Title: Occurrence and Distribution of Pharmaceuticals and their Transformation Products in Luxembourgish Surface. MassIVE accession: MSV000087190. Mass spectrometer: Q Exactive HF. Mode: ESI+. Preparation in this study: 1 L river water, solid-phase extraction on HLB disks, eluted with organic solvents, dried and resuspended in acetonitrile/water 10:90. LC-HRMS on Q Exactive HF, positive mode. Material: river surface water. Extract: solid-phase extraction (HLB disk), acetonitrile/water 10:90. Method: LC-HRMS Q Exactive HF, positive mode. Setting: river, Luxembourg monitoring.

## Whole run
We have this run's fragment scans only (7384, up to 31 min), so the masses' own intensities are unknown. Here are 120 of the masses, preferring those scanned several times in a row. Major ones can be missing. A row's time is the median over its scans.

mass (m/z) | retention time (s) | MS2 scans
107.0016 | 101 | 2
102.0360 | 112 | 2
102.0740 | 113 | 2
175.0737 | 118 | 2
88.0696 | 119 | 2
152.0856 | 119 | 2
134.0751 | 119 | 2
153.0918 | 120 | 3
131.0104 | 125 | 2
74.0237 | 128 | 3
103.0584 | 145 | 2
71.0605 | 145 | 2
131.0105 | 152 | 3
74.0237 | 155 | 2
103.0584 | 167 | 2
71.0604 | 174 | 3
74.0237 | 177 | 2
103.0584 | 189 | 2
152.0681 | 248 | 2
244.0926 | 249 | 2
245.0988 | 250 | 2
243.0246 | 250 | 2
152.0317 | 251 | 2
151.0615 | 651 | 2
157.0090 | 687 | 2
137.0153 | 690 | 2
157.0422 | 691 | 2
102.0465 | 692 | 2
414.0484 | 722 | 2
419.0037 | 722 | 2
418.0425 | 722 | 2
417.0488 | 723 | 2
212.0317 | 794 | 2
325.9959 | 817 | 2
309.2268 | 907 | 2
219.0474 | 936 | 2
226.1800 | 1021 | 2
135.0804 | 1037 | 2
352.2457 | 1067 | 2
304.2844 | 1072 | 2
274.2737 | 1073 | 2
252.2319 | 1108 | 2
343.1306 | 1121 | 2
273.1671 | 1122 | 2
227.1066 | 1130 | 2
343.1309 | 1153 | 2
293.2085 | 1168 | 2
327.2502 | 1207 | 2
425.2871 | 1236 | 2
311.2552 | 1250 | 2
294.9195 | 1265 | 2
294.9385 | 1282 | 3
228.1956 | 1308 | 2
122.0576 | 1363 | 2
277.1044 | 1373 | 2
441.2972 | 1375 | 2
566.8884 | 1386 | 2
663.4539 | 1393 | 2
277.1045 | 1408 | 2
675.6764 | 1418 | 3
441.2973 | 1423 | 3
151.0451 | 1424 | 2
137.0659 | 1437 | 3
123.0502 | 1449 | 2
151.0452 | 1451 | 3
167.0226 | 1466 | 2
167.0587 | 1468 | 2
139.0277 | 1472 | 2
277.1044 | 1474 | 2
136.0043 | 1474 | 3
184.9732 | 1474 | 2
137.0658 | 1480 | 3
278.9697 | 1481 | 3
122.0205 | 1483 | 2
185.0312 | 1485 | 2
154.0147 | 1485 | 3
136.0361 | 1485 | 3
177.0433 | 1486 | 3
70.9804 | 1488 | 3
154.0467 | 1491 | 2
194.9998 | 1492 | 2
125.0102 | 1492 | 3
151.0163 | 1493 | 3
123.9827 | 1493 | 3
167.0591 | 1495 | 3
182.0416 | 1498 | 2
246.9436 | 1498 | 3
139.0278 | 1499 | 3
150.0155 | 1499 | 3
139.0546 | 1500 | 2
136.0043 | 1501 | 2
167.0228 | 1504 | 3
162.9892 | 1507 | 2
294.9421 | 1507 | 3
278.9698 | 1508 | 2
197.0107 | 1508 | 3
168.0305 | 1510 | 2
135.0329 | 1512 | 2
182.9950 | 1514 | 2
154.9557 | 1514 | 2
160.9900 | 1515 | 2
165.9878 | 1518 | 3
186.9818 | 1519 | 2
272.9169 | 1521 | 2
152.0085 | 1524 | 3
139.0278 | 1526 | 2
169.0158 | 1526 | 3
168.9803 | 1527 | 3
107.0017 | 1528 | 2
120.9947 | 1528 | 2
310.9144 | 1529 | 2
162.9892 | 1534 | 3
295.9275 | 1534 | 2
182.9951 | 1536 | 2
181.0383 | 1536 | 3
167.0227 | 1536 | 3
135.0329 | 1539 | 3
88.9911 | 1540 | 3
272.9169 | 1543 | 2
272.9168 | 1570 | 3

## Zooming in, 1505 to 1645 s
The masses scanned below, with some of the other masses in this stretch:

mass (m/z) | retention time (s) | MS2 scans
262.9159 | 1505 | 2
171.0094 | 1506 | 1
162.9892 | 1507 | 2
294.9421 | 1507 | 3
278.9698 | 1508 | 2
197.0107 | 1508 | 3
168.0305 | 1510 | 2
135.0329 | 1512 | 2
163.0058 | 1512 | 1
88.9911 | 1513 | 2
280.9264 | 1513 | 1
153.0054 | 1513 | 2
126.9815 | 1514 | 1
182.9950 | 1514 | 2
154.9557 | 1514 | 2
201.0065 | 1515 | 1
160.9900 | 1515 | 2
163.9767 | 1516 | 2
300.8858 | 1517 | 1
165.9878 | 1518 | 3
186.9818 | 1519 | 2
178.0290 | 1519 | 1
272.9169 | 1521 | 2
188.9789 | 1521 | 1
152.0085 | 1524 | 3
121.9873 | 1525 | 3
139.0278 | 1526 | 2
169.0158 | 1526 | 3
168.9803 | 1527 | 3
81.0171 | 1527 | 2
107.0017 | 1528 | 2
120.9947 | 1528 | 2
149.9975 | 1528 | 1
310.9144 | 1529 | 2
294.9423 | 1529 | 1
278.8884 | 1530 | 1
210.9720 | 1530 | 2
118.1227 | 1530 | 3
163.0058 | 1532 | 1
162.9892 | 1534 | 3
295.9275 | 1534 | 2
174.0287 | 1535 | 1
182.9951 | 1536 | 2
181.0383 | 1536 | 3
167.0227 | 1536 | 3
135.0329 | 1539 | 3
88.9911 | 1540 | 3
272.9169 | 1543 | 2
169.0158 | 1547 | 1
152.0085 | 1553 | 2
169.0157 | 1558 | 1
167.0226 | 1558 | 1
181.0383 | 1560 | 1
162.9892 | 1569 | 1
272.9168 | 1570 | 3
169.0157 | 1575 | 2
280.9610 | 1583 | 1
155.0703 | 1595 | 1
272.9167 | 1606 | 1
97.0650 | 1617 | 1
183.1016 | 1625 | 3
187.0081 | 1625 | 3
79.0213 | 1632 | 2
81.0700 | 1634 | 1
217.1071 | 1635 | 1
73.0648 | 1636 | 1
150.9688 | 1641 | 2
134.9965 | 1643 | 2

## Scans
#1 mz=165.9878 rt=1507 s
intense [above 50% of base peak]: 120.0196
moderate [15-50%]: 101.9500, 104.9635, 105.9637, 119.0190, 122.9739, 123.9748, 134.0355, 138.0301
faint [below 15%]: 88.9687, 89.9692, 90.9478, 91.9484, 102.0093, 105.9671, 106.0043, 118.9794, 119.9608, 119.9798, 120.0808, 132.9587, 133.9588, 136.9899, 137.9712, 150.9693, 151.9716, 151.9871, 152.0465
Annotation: Reads as inorganic or metal-containing ion.

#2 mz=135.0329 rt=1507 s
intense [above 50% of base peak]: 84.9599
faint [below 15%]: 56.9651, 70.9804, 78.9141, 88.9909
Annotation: Likely calcium adduct ion: CaC3H11O3+. A better scan would help confirm this.

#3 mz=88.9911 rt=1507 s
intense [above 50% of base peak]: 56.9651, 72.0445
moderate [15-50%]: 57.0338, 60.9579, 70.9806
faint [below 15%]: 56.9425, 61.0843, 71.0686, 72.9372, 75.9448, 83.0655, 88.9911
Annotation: Reads as inorganic or metal-containing ion. A better scan would help confirm this.

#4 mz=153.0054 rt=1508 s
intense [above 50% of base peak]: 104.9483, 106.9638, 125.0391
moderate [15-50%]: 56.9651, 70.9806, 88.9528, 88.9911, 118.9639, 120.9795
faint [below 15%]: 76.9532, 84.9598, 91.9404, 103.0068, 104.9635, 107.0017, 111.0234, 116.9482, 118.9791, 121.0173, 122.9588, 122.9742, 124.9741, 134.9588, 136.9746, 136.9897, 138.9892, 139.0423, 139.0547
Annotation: Reads as inorganic or metal-containing ion.

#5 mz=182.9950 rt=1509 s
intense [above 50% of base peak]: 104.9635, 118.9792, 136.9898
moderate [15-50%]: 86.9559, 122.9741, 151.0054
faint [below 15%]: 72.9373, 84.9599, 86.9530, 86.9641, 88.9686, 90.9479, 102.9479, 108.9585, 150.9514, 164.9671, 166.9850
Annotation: Reads as inorganic or metal-containing ion.

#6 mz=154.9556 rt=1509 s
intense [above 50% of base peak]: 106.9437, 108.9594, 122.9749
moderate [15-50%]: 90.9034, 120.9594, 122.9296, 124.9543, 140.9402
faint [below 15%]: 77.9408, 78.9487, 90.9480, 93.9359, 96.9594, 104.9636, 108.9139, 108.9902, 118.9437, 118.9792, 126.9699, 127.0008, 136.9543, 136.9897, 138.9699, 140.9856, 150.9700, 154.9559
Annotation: Reads as inorganic or metal-containing ion.

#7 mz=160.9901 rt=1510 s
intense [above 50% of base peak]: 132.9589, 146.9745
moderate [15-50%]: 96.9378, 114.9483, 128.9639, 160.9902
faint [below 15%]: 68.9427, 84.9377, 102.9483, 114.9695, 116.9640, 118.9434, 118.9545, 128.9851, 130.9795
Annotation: Reads as inorganic or metal-containing ion.

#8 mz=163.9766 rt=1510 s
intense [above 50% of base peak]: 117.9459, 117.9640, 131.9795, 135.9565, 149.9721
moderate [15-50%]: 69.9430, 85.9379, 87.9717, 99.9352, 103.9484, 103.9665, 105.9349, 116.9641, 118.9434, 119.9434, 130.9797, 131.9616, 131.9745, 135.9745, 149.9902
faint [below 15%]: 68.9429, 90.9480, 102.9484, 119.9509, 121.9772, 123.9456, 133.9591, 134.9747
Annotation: Reads as inorganic or metal-containing ion.

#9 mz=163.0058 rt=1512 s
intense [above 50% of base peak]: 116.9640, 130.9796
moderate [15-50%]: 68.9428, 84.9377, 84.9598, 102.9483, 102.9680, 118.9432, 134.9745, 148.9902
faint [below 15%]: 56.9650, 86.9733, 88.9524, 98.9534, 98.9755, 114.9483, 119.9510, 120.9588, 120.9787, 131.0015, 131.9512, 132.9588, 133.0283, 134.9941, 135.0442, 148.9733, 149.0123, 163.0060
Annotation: Reads as inorganic or metal-containing ion.

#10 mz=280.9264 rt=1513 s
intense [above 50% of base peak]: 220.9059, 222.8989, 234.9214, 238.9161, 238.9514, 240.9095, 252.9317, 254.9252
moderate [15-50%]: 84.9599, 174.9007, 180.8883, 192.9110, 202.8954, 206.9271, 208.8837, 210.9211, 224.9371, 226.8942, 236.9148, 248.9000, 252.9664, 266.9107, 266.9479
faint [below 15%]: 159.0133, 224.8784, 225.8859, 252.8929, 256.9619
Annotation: Reads as inorganic or metal-containing ion.

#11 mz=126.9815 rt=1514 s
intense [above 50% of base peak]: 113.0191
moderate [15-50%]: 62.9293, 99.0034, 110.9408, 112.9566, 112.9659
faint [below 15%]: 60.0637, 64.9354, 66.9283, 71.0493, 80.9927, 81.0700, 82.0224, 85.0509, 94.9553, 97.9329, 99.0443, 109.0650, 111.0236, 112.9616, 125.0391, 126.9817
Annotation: Likely copper adduct ion: CuC2H8O2+. A better scan would help confirm this.

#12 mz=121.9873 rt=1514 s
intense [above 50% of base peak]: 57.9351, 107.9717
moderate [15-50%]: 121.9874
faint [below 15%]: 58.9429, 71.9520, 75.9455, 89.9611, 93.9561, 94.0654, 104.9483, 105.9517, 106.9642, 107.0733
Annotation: Reads as inorganic or metal-containing ion.

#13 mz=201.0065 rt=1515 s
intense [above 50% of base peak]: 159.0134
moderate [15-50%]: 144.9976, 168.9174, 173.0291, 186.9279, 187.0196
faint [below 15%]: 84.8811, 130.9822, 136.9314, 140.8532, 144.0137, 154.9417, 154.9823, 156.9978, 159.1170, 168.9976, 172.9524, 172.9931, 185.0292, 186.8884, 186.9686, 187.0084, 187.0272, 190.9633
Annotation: Reads as inorganic or metal-containing ion. A better scan would help confirm this.

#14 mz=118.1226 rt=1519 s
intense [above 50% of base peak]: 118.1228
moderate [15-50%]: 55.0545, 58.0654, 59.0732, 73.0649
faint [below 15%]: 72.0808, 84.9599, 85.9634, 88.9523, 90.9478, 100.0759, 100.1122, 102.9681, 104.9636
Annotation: C6H16NO+; most likely C6H15NO as [M+H]+. No structure assigned.
Peak formulas, by exact mass: 118.1228 C6H16NO+ precursor; 100.1122 C6H14N+ loss of H2O; 73.0649 C4H9O+ loss of C2H7N; 72.0808 C4H10N+ loss of C2H6O; 58.0654 C3H8N+ loss of C3H8O; 55.0545 C4H7+
Chance of each structure for C6H15NO [M+H]+: 8% 2-(Dimethylamino)-2-methylpropan-1-ol, CN(C)C(C)(C)CO; 8% 4-(dimethylamino)butan-1-ol, CN(C)CCCCO; 84% something else

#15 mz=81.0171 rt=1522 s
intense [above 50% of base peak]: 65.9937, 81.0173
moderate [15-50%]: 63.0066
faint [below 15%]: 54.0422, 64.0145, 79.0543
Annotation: Neutral losses: H2O to 63.0066.

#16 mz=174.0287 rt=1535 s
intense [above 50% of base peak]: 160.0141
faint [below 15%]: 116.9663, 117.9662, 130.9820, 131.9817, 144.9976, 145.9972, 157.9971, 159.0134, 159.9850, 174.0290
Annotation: Ranked ion formulas (unconfirmed): C4H10NNaO3P+ 0.09.

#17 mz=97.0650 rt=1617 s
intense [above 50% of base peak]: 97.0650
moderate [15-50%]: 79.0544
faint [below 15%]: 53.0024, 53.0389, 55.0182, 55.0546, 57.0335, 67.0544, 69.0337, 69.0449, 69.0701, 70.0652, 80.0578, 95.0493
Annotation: Neutral losses: H2O to 79.0544, CO to 69.0701, CH2O to 67.0544, C3H6 to 55.0182. Low-mass fragments fit 79.0544 C6H7+, 69.0701 C5H9+, 69.0449 C3H5N2+, 67.0544 C5H7+, 55.0546 C4H7+, 55.0182 C3H3O+.

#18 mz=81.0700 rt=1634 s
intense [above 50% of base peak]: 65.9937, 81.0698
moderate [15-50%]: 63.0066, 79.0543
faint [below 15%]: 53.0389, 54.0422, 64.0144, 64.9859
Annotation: The ion is C6H9+. May be an in-source fragment.

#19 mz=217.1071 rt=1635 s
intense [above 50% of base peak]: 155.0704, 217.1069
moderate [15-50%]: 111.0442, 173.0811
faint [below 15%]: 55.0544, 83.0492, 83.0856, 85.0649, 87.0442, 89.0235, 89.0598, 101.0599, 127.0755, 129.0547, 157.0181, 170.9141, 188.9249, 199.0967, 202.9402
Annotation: C10H17O5+; most likely C10H16O5 as [M+H]+. No structure assigned.
Peak formulas, by exact mass: 217.1069 C10H17O5+ precursor; 199.0967 C10H15O4+ loss of H2O; 173.0811 C8H13O4+ loss of C2H4O; 155.0704 C8H11O3+ loss of C2H6O2; 129.0547 C6H9O3+ loss of C4H8O2; 111.0442 C6H7O2+; 101.0599 C5H9O2+; 89.0598 C4H9O2+; 85.0649 C5H9O+; 83.0856 C6H11+; 83.0492 C5H7O+
Chance of each structure: 21% Lactone G (AA-DEG), O=C1CCCCC(=O)OCCOCCO1 as [M+H]+; 6% bis(2-hydroxyethyl) hexanedioate, O=C(CCCCC(=O)OCCO)OCCO as [M+H-H2O]+; 73% something else

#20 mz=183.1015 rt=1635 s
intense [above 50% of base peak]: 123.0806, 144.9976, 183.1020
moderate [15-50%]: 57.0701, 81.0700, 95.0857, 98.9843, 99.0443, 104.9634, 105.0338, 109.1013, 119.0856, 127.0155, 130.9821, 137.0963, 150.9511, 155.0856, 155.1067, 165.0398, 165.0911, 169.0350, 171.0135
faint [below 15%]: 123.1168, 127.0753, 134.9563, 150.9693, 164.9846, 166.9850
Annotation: C10H15O3+; most likely C10H14O3 as [M+H]+. No structure assigned.
Peak formulas, by exact mass: 183.1020 C10H15O3+ precursor; 165.0911 C10H13O2+ loss of H2O; 155.1067 C9H15O2+ loss of CO; 137.0963 C9H13O+ loss of CH2O2; 127.0753 C7H11O2+ loss of C3H4O; 123.0806 C8H11O+ loss of C2H4O2; 119.0856 C9H11+ loss of CH2O2 + H2O; 109.1013 C8H13+ loss of C2H2O3; 105.0338 C7H5O+; 99.0443 C5H7O2+ loss of C5H8O; 95.0857 C7H11+ loss of C3H4O3; 81.0700 C6H9+; 57.0701 C4H9+

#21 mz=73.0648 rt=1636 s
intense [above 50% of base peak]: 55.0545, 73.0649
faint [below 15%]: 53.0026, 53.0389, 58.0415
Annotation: C4H9O+; most likely C4H8O as [M+H]+. No structure assigned.
Peak formulas, by exact mass: 73.0649 C4H9O+ precursor; 55.0545 C4H7+ loss of H2O
Chance of each structure for C4H8O [M+H]+: 47% Butanone, CCC(C)=O; 11% 2-methylpropanal, CC(C)C=O; 42% something else

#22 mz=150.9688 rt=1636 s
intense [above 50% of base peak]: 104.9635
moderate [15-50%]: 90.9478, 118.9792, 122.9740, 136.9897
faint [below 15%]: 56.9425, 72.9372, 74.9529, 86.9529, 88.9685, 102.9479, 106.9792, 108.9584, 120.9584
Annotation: Reads as inorganic or metal-containing ion.

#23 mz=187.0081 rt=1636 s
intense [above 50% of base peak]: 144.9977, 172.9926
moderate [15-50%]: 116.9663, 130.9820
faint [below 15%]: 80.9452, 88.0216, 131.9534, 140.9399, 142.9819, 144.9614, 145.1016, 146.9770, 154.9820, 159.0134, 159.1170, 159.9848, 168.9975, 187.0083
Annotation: Neutral losses: CH4O to 154.9820, C2H2O to 144.9977.

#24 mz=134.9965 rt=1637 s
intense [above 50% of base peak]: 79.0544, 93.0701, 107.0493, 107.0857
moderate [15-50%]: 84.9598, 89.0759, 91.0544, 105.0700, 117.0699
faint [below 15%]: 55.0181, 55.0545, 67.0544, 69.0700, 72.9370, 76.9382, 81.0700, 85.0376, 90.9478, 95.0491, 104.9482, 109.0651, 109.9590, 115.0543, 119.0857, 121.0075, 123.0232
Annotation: Low-mass fragments fit 55.0181 C3H3O+.

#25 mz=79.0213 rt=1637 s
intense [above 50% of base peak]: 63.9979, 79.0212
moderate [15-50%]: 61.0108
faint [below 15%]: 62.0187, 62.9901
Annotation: Best structure, with high confidence: Dimethyl sulfoxide, C[S+](C)[O-] (C2H6OS, [M+H]+).
Peak formulas, by exact mass: 79.0212 C2H7OS+ precursor; 61.0108 C2H5S+ loss of H2O
Chance of each structure for C2H6OS [M+H]+: 90% Dimethyl sulfoxide, C[S+](C)[O-]; 10% something else

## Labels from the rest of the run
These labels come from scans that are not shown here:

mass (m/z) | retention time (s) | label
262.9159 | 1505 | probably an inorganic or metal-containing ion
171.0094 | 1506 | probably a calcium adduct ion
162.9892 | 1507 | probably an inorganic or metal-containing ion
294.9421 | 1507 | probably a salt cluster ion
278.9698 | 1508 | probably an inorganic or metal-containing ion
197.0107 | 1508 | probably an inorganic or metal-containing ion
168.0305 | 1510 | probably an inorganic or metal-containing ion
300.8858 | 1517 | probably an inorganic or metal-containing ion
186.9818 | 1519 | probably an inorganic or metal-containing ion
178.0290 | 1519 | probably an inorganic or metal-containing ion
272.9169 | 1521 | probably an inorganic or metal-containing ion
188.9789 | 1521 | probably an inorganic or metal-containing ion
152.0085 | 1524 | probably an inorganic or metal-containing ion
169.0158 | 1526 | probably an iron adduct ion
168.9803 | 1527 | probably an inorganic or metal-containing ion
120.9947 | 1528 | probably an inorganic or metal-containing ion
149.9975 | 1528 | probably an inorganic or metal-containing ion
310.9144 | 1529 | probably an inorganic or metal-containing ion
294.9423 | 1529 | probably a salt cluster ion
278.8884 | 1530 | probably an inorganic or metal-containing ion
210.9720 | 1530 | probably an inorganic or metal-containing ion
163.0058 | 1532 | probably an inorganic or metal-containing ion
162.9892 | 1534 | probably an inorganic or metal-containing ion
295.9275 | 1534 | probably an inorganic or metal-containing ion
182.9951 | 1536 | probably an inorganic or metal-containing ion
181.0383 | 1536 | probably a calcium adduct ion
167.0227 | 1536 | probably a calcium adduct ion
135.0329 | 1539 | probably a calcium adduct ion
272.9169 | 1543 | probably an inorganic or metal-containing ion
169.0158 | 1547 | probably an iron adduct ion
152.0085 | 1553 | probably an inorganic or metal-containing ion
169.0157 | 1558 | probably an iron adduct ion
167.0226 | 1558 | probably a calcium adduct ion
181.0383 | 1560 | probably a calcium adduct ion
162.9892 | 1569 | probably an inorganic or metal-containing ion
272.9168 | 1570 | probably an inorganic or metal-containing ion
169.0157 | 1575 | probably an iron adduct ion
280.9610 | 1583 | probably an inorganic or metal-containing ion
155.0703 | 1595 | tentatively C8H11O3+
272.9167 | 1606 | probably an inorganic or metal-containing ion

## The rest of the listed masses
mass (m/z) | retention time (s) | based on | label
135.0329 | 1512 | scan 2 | probably a calcium adduct ion
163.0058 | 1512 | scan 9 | probably an inorganic or metal-containing ion
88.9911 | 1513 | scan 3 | probably an inorganic or metal-containing ion
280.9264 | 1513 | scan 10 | probably an inorganic or metal-containing ion
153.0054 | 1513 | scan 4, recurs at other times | probably an inorganic or metal-containing ion (perhaps background, or a peak's tail)
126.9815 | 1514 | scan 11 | probably a copper adduct ion
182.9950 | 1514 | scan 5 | probably an inorganic or metal-containing ion
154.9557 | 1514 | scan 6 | probably an inorganic or metal-containing ion
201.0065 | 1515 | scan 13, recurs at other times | probably an inorganic or metal-containing ion (perhaps background, or a peak's tail)
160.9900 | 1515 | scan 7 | probably an inorganic or metal-containing ion
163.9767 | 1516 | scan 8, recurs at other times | probably an inorganic or metal-containing ion (perhaps background, or a peak's tail)
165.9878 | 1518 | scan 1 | probably an inorganic or metal-containing ion
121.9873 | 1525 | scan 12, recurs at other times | probably an inorganic or metal-containing ion (perhaps background, or a peak's tail)
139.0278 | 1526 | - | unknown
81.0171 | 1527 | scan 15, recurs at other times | unknown (perhaps background, or a peak's tail)
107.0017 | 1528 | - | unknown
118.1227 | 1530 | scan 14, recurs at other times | probably C6H15NO [M+H]+ (perhaps background, or a peak's tail)
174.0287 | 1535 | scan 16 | unknown
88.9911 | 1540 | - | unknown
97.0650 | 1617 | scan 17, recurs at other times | unknown (perhaps background, or a peak's tail)
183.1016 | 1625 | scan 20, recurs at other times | probably C10H14O3 [M+H]+ (perhaps background, or a peak's tail)
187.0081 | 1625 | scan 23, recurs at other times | unknown (perhaps background, or a peak's tail)
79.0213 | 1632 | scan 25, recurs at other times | Dimethyl sulfoxide, C2H6OS [M+H]+, usually a lab contaminant (perhaps background, or a peak's tail)
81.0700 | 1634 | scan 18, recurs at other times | probably C6H9+ (perhaps background, or a peak's tail)
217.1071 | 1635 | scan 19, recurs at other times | probably C10H16O5 [M+H]+ (perhaps background, or a peak's tail)
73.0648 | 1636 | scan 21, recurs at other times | probably C4H8O [M+H]+ (perhaps background, or a peak's tail)
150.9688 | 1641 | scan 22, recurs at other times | probably an inorganic or metal-containing ion (perhaps background, or a peak's tail)
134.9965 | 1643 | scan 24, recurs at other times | unknown (perhaps background, or a peak's tail)